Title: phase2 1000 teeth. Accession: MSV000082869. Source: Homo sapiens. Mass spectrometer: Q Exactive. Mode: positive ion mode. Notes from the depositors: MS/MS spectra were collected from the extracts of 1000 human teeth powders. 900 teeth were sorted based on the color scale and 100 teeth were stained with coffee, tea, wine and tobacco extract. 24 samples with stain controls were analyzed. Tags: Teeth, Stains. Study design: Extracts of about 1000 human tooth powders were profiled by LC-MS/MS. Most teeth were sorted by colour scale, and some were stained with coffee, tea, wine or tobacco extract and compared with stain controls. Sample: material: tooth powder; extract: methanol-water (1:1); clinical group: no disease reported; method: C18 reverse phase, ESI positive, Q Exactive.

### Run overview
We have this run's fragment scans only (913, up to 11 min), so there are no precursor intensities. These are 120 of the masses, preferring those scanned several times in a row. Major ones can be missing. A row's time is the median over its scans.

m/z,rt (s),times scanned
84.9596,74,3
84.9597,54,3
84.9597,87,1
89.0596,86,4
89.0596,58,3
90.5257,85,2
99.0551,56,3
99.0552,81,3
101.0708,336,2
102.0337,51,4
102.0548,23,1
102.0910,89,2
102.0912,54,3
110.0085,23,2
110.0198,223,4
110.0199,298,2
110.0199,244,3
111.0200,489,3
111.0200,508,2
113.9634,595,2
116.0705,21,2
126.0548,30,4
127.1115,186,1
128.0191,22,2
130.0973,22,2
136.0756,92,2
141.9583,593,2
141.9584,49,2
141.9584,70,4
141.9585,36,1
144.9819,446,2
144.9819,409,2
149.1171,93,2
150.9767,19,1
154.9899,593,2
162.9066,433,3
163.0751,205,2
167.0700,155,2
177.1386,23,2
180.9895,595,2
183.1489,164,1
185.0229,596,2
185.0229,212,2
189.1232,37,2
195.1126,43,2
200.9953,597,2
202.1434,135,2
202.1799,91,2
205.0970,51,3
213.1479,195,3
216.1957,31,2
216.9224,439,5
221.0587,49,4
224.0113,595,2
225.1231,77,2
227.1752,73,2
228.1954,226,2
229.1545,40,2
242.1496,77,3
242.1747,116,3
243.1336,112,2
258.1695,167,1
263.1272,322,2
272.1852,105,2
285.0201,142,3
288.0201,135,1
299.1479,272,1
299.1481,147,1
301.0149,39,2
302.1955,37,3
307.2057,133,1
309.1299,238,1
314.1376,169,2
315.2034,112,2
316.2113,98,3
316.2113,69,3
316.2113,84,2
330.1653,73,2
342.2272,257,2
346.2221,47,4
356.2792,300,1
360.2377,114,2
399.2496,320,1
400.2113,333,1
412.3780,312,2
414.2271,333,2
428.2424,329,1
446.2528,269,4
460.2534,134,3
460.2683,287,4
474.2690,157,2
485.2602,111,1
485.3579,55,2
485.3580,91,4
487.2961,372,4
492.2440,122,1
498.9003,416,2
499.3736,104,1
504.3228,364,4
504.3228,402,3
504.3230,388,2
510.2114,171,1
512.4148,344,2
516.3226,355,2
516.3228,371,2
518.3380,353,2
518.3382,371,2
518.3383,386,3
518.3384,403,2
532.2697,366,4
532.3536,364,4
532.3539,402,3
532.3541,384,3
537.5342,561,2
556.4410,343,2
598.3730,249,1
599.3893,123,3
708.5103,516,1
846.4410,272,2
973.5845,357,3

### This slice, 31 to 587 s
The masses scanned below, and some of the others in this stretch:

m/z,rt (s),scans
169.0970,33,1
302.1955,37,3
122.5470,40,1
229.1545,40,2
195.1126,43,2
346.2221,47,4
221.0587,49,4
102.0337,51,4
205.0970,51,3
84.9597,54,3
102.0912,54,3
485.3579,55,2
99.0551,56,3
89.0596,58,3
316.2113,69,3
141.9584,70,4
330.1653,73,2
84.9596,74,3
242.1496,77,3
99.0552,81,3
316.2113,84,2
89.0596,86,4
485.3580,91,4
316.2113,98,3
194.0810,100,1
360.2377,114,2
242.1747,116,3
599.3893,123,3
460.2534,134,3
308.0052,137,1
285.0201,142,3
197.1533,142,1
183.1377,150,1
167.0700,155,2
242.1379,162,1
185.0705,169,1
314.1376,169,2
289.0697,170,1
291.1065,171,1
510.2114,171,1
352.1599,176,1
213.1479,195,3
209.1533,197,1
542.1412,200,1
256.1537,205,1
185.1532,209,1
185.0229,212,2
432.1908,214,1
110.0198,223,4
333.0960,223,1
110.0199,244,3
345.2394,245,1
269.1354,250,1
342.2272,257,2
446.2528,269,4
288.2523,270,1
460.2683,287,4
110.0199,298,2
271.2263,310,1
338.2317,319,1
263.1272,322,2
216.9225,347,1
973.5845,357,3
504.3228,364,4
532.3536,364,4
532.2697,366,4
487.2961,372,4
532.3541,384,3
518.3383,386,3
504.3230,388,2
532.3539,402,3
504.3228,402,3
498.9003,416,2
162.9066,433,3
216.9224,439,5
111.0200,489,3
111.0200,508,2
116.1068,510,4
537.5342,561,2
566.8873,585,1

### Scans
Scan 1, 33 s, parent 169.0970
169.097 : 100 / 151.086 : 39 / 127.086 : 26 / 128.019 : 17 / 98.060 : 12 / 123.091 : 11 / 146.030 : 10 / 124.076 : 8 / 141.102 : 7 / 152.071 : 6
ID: Ion C8H13N2O2+, likely [M+H]+ of C8H12N2O2; structure open.
Peak formulas, by exact mass: 98.060 = C5H8NO+ (C3H5NO lost); 123.091 = C7H11N2+ (CH2O2 lost); 124.076 = C7H10NO+ (CH3NO lost); 127.086 = C6H11N2O+ (C2H2O lost); 141.102 = C7H13N2O+ (CO lost); 151.086 = C8H11N2O+ (H2O lost); 152.071 = C8H10NO2+ (NH3 lost); 169.097 = C8H13N2O2+ precursor

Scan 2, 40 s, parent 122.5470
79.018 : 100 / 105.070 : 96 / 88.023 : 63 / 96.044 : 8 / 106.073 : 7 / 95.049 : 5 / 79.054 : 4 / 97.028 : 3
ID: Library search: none. No formula scored well.

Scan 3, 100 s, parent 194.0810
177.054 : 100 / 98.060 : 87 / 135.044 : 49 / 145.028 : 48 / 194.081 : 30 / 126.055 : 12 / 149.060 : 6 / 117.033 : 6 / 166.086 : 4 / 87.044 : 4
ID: Tentatively Ferulamide, COc1cc(C=CC(N)=O)ccc1O or a related isomer (C10H11NO3, [M+H]+).
Peak formulas, by exact mass: 87.044 = C4H7O2+; 98.060 = C5H8NO+ (C5H4O2 lost); 117.033 = C8H5O+ (C2H7NO2 lost); 126.055 = C6H8NO2+ (C4H4O lost); 135.044 = C8H7O2+ (C2H5NO lost); 145.028 = C9H5O2+; 149.060 = C9H9O2+ (CH3NO lost); 166.086 = C9H12NO2+ (CO lost); 177.054 = C10H9O3+ (NH3 lost); 194.081 = C10H12NO3+ precursor
Structure candidates for C10H11NO3 [M+H]+, most likely first: Ferulamide, COc1cc(C=CC(N)=O)ccc1O 0.28; something else 0.72

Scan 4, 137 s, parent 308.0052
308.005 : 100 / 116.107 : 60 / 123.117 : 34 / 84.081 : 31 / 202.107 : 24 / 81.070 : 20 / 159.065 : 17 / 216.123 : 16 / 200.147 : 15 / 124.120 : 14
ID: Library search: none. No formula scored well. By mass alone: 84.081 C5H10N+, 81.070 C6H9+. Often a marker: 84.081 (lysine or pipecolate immonium); isomers are possible.

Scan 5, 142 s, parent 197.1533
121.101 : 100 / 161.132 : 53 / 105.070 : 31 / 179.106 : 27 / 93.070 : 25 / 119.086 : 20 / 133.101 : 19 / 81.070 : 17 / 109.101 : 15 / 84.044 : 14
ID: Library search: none. No formula scored well. Precursor loses 2 H2O to 161.132. By mass alone: 121.101 C9H13+, 109.101 C8H13+, 93.070 C7H9+, 81.070 C6H9+.

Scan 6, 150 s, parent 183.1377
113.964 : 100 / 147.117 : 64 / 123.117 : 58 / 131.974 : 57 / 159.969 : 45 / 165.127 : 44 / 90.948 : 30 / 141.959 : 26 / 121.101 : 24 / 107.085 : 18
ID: Ion C11H19O2+, likely [M+H]+ of C11H18O2; structure open. Much of the strong signal is not assigned to this ion.

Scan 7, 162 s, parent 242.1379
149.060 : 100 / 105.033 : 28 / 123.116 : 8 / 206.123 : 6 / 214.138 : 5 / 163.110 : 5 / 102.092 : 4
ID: Ion formula probably C12H20NO4+.
Peak formulas, by exact mass: 102.092 = C5H12NO+; 105.033 = C7H5O+; 123.116 = C9H15+; 149.060 = C9H9O2+
Structure candidates for C12H16O4 [M+NH4]+, most likely first: 2-(2-methoxyethoxy)ethyl benzoate, COCCOCCOC(=O)c1ccccc1 0.13; 2-(ethoxymethoxy)ethyl benzoate, CCOCOCCOC(=O)c1ccccc1 0.04; something else 0.83

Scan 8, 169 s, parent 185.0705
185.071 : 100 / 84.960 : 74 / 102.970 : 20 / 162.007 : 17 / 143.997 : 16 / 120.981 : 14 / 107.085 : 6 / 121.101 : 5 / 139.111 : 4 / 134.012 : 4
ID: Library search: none. No formula scored well. By mass alone: 107.085 C8H11+.

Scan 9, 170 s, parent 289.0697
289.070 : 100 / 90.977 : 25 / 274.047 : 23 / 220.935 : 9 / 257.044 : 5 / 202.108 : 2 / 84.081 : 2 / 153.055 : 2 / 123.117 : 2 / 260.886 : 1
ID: Ion C15H13O6+, likely [M+H]+ of C15H12O6; structure open.

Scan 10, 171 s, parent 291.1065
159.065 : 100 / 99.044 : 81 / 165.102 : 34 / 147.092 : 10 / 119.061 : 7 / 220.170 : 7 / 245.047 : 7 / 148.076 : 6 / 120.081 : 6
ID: Ion formula probably C12H19O8+. This scan alone may not settle the call.
Peak formulas, by exact mass: 99.044 = C5H7O2+; 159.065 = C7H11O4+

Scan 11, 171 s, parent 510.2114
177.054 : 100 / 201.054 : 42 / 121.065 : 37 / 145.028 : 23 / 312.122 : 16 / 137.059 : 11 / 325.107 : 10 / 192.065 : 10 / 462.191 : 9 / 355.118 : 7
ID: Likely Erythro-canabisine H, COc1cc(C(O)C(CO)Oc2ccc(C=CC(=O)NCCc3ccc(O)cc3)cc2OC)ccc1O (C28H31NO8, [M+H]+). Class: Lignan glycosides.
Peak formulas, by exact mass: 121.065 = C8H9O+ from *CCc1ccc(O)cc1; 137.059 = C8H9O2+; 145.028 = C9H5O2+; 177.054 = C10H9O3+ feruloyl acylium; 192.065 = C10H10NO3+; 201.054 = C12H9O3+; 312.122 = C18H18NO4+ from *Oc1ccc(C=CC(=O)NCCc2ccc(O)cc2)cc1OC; 325.107 = C19H17O5+; 355.118 = C20H19O6+; 462.191 = C27H28NO6+ (CH4O2 lost)
Structure candidates for C28H31NO8 [M+H]+, most likely first: Erythro-canabisine H, COc1cc(C(O)C(CO)Oc2ccc(C=CC(=O)NCCc3ccc(O)cc3)cc2OC)ccc1O 0.75; something else 0.25

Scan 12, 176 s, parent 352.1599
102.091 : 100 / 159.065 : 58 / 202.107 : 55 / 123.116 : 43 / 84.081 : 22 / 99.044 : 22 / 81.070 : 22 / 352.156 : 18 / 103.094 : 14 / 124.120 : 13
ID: Ion formula C14H26NO9+; adduct and structure open. Class: Carboxylic acids and derivatives. This scan alone may not settle the call.
Peak formulas, by exact mass: 81.070 = C6H9+; 99.044 = C5H7O2+; 123.116 = C9H15+; 159.065 = C7H11O4+; 202.107 = C9H16NO4+; 352.156 = C14H26NO9+ precursor

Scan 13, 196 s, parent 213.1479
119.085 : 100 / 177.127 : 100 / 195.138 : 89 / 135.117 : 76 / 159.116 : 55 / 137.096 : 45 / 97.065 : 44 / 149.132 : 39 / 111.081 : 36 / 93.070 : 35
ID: Ion C12H21O3+, likely [M+H]+ of C12H20O3; structure open.
Peak formulas, by exact mass: 93.070 = C7H9+; 97.065 = C6H9O+; 111.081 = C7H11O+; 119.085 = C9H11+; 135.117 = C10H15+ (C2H6O3 lost); 137.096 = C9H13O+ (C3H8O2 lost); 149.132 = C11H17+ (CH2O2 + H2O lost); 159.116 = C12H15+ (3 H2O lost); 177.127 = C12H17O+ (2 H2O lost); 195.138 = C12H19O2+ (H2O lost)

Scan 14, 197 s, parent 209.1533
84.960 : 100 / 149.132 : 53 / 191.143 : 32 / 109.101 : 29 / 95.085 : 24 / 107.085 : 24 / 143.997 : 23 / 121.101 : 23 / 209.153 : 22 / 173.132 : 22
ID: Ion formula C13H21O2+; adduct and structure open. This scan alone may not settle the call.
Peak formulas, by exact mass: 95.085 = C7H11+; 107.085 = C8H11+; 109.101 = C8H13+; 121.101 = C9H13+ (C4H8O2 lost); 149.132 = C11H17+ (C2H4O2 lost); 173.132 = C13H17+ (2 H2O lost); 191.143 = C13H19O+ (H2O lost); 209.153 = C13H21O2+ precursor

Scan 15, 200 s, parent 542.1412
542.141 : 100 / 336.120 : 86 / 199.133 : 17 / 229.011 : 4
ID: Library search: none. Candidate ion formulas, none certain: C28H25NNaO9+, score 0.42.

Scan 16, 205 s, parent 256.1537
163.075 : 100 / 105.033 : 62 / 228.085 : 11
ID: Ion C13H22NO4+, likely [M+NH4]+ of C13H18O4; structure open.
Peak formulas, by exact mass: 105.033 = C7H5O+; 163.075 = C10H11O2+
Structure candidates for C13H18O4 [M+NH4]+, most likely first: 2-(2-hydroxypropoxy)propyl benzoate, CC(O)COC(C)COC(=O)c1ccccc1 0.06; 1-(1-hydroxypropan-2-yloxy)propan-2-yl benzoate, CC(CO)OCC(C)OC(=O)c1ccccc1 0.04; something else 0.90

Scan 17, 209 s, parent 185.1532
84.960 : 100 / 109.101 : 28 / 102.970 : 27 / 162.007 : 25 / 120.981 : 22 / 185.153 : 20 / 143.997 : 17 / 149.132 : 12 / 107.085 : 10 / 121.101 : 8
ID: Ion C11H21O2+, likely [M+H]+ of C11H20O2; structure open. Much of the strong signal is not assigned to this ion.

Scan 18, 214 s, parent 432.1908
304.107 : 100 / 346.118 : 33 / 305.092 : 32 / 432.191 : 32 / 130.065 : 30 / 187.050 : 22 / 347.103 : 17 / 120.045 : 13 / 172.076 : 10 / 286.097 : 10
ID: Tentatively Asterrelenin, C=CC(C)(C)C12CC3(O)C(=O)Nc4ccccc4C(=O)N3C1N(C(C)=O)c1ccccc12 (C25H25N3O4, [M+H]+).
Peak formulas, by exact mass: 120.045 = C7H6NO+; 130.065 = C9H8N+; 172.076 = C11H10NO+; 187.050 = C10H7N2O2+; 286.097 = C18H12N3O+; 304.107 = C18H14N3O2+; 305.092 = C18H13N2O3+; 346.118 = C20H16N3O3+ (C5H10O lost); 347.103 = C20H15N2O4+ (C5H11N lost); 432.191 = C25H26N3O4+ precursor
Structure candidates for C25H25N3O4 [M+H]+, most likely first: Asterrelenin, C=CC(C)(C)C12CC3(O)C(=O)Nc4ccccc4C(=O)N3C1N(C(C)=O)c1ccccc12 0.63; LL-S490beta, C=CC(C)(C)C12CC3C(=O)Nc4ccccc4C(=O)N3C1N(OC(C)=O)c1ccccc12 0.03; something else 0.34

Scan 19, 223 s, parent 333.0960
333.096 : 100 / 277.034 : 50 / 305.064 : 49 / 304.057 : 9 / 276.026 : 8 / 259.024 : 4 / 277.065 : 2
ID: Ion formula probably C17H17O7+.
Peak formulas, by exact mass: 259.024 = C13H7O6+ (C4H10O lost); 276.026 = C13H8O7+•; 277.034 = C13H9O7+ (C4H8 lost); 304.057 = C15H12O7+•; 305.064 = C15H13O7+ (C2H4 lost); 333.096 = C17H17O7+ precursor

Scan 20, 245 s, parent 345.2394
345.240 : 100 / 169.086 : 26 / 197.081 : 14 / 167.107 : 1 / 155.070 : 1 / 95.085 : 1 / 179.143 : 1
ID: Ion formula probably C17H33N2O5+. This scan alone may not settle the call.
Peak formulas, by exact mass: 167.107 = C10H15O2+; 169.086 = C9H13O3+; 345.240 = C17H33N2O5+ precursor

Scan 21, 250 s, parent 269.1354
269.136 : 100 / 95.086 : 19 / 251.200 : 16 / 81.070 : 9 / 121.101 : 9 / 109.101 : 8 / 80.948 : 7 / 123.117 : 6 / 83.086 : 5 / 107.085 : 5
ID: Ion formula probably C12H22NaO5+. The call may need more than this one scan.
Peak formulas, by exact mass: 81.070 = C6H9+; 83.086 = C6H11+; 95.086 = C7H11+; 107.085 = C8H11+; 109.101 = C8H13+; 121.101 = C9H13+; 123.117 = C9H15+; 269.136 = C12H22NaO5+ precursor

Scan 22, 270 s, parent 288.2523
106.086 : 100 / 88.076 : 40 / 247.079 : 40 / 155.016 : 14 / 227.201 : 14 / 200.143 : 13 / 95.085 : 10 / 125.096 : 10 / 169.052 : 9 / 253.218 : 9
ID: [M+H]+ of C16H33NO3; probably Lauryl diethanolamide, CCCCCCCCCCCC(=O)N(CCO)CCO or a near isomer.
Peak formulas, by exact mass: 88.076 = C4H10NO+; 95.085 = C7H11+; 106.086 = C4H12NO2+; 125.096 = C8H13O+; 227.201 = C14H27O2+ (C2H7NO lost)
Structure candidates for C16H33NO3 [M+H]+, most likely first: Lauryl diethanolamide, CCCCCCCCCCCC(=O)N(CCO)CCO 0.47; something else 0.53

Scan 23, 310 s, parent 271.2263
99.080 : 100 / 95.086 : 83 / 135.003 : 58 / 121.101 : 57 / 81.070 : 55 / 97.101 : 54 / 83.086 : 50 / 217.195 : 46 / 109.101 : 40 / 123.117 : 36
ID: Ion C16H31O3+, likely [M+H]+ of C16H30O3; structure open.
Peak formulas, by exact mass: 81.070 = C6H9+; 83.086 = C6H11+; 95.086 = C7H11+; 97.101 = C7H13+; 99.080 = C6H11O+; 109.101 = C8H13+; 121.101 = C9H13+; 123.117 = C9H15+; 217.195 = C16H25+ (3 H2O lost)

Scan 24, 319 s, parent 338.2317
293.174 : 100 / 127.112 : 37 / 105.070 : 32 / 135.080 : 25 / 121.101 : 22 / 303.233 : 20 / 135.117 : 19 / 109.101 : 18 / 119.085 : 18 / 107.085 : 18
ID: Ion formula probably C19H32NO4+.
Peak formulas, by exact mass: 105.070 = C8H9+; 107.085 = C8H11+; 109.101 = C8H13+; 119.085 = C9H11+; 121.101 = C9H13+; 127.112 = C8H15O+; 135.080 = C9H11O+; 135.117 = C10H15+; 293.174 = C17H25O4+ (C2H7N lost)

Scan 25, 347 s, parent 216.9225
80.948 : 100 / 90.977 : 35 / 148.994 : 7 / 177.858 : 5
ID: Reads as salt cluster ion (C2H2O4ClNa4+).

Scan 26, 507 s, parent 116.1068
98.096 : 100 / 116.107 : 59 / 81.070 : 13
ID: Ion formula C6H14NO+; adduct and structure open.
Peak formulas, by exact mass: 81.070 = C6H9+ (H2O + NH3 lost); 98.096 = C6H12N+ (H2O lost); 116.107 = C6H14NO+ precursor

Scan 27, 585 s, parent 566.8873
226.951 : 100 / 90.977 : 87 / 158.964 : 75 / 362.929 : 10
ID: Likely salt cluster ion.

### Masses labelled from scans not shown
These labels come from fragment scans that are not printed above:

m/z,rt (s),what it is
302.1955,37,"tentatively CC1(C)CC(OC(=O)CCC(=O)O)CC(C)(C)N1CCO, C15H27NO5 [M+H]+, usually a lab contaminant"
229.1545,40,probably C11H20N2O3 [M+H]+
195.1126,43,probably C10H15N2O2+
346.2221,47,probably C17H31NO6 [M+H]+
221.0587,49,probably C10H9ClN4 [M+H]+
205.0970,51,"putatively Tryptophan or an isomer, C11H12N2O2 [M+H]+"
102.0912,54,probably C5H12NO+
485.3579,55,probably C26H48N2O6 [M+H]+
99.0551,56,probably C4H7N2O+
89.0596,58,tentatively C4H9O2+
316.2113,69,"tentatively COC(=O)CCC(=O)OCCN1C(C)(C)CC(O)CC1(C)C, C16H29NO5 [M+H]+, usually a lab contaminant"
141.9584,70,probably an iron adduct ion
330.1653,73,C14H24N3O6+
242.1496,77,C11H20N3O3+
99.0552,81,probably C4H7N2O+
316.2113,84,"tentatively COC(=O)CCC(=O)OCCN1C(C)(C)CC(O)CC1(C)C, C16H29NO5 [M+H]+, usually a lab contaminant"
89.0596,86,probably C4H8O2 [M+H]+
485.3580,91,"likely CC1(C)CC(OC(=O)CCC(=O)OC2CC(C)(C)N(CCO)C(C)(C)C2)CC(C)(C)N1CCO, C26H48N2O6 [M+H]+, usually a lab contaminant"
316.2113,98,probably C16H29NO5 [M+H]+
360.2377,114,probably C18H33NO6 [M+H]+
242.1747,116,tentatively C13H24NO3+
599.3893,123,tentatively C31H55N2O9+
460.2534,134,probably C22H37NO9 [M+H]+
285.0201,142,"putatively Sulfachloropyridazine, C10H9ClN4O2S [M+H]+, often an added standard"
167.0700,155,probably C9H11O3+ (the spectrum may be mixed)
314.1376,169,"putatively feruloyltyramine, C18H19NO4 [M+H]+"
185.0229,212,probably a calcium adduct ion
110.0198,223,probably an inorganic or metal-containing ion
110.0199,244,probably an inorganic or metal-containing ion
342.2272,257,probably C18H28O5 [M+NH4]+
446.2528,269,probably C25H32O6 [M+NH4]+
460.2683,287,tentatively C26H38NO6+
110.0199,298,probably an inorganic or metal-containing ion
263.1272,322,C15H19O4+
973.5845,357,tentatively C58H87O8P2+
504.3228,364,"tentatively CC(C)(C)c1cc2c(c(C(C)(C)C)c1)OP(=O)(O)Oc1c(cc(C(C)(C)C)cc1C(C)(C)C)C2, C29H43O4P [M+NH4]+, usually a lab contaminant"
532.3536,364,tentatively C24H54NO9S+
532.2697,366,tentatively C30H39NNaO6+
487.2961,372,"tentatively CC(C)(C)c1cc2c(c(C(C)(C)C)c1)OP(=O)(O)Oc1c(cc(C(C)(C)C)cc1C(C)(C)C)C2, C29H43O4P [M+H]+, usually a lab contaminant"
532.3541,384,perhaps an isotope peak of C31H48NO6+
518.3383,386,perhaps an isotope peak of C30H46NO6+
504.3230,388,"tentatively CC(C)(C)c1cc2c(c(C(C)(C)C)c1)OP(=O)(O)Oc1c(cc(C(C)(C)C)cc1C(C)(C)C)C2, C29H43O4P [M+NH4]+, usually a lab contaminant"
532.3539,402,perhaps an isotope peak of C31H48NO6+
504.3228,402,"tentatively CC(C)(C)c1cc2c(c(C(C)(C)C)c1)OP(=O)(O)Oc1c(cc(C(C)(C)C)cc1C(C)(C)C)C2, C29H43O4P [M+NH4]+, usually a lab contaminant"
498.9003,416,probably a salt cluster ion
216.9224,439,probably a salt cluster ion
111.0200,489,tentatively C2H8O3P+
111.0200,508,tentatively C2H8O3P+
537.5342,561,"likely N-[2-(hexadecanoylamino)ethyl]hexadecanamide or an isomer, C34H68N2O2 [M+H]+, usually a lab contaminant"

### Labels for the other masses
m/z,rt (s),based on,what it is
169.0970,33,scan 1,probably C8H12N2O2 [M+H]+
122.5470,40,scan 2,unassigned
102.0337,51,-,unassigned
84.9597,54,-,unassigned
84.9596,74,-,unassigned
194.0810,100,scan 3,"tentatively Ferulamide or an isomer, C10H11NO3 [M+H]+"
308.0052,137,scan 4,unassigned
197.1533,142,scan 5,unassigned
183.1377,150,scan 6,probably C11H18O2 [M+H]+ (the spectrum may be mixed)
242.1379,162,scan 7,tentatively C12H20NO4+
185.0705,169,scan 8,unassigned
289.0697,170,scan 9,probably C15H12O6 [M+H]+
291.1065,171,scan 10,tentatively C12H19O8+
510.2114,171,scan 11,"likely Erythro-canabisine H, C28H31NO8 [M+H]+"
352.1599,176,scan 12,probably C14H26NO9+
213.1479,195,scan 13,probably C12H20O3 [M+H]+
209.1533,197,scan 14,probably C13H21O2+
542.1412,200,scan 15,unassigned
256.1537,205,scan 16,probably C13H18O4 [M+NH4]+
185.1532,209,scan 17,probably C11H20O2 [M+H]+ (the spectrum may be mixed)
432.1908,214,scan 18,"tentatively Asterrelenin, C25H25N3O4 [M+H]+"
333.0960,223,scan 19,tentatively C17H17O7+
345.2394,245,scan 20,tentatively C17H33N2O5+
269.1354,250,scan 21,tentatively C12H22NaO5+
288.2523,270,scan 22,"likely Lauryl diethanolamide or an isomer, C16H33NO3 [M+H]+, usually a lab contaminant"
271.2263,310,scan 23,probably C16H30O3 [M+H]+
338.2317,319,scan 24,tentatively C19H32NO4+
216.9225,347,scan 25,probably a salt cluster ion
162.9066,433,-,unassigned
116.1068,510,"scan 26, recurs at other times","C6H14NO+ (perhaps background, or a peak's tail)"
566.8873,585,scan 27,probably a salt cluster ion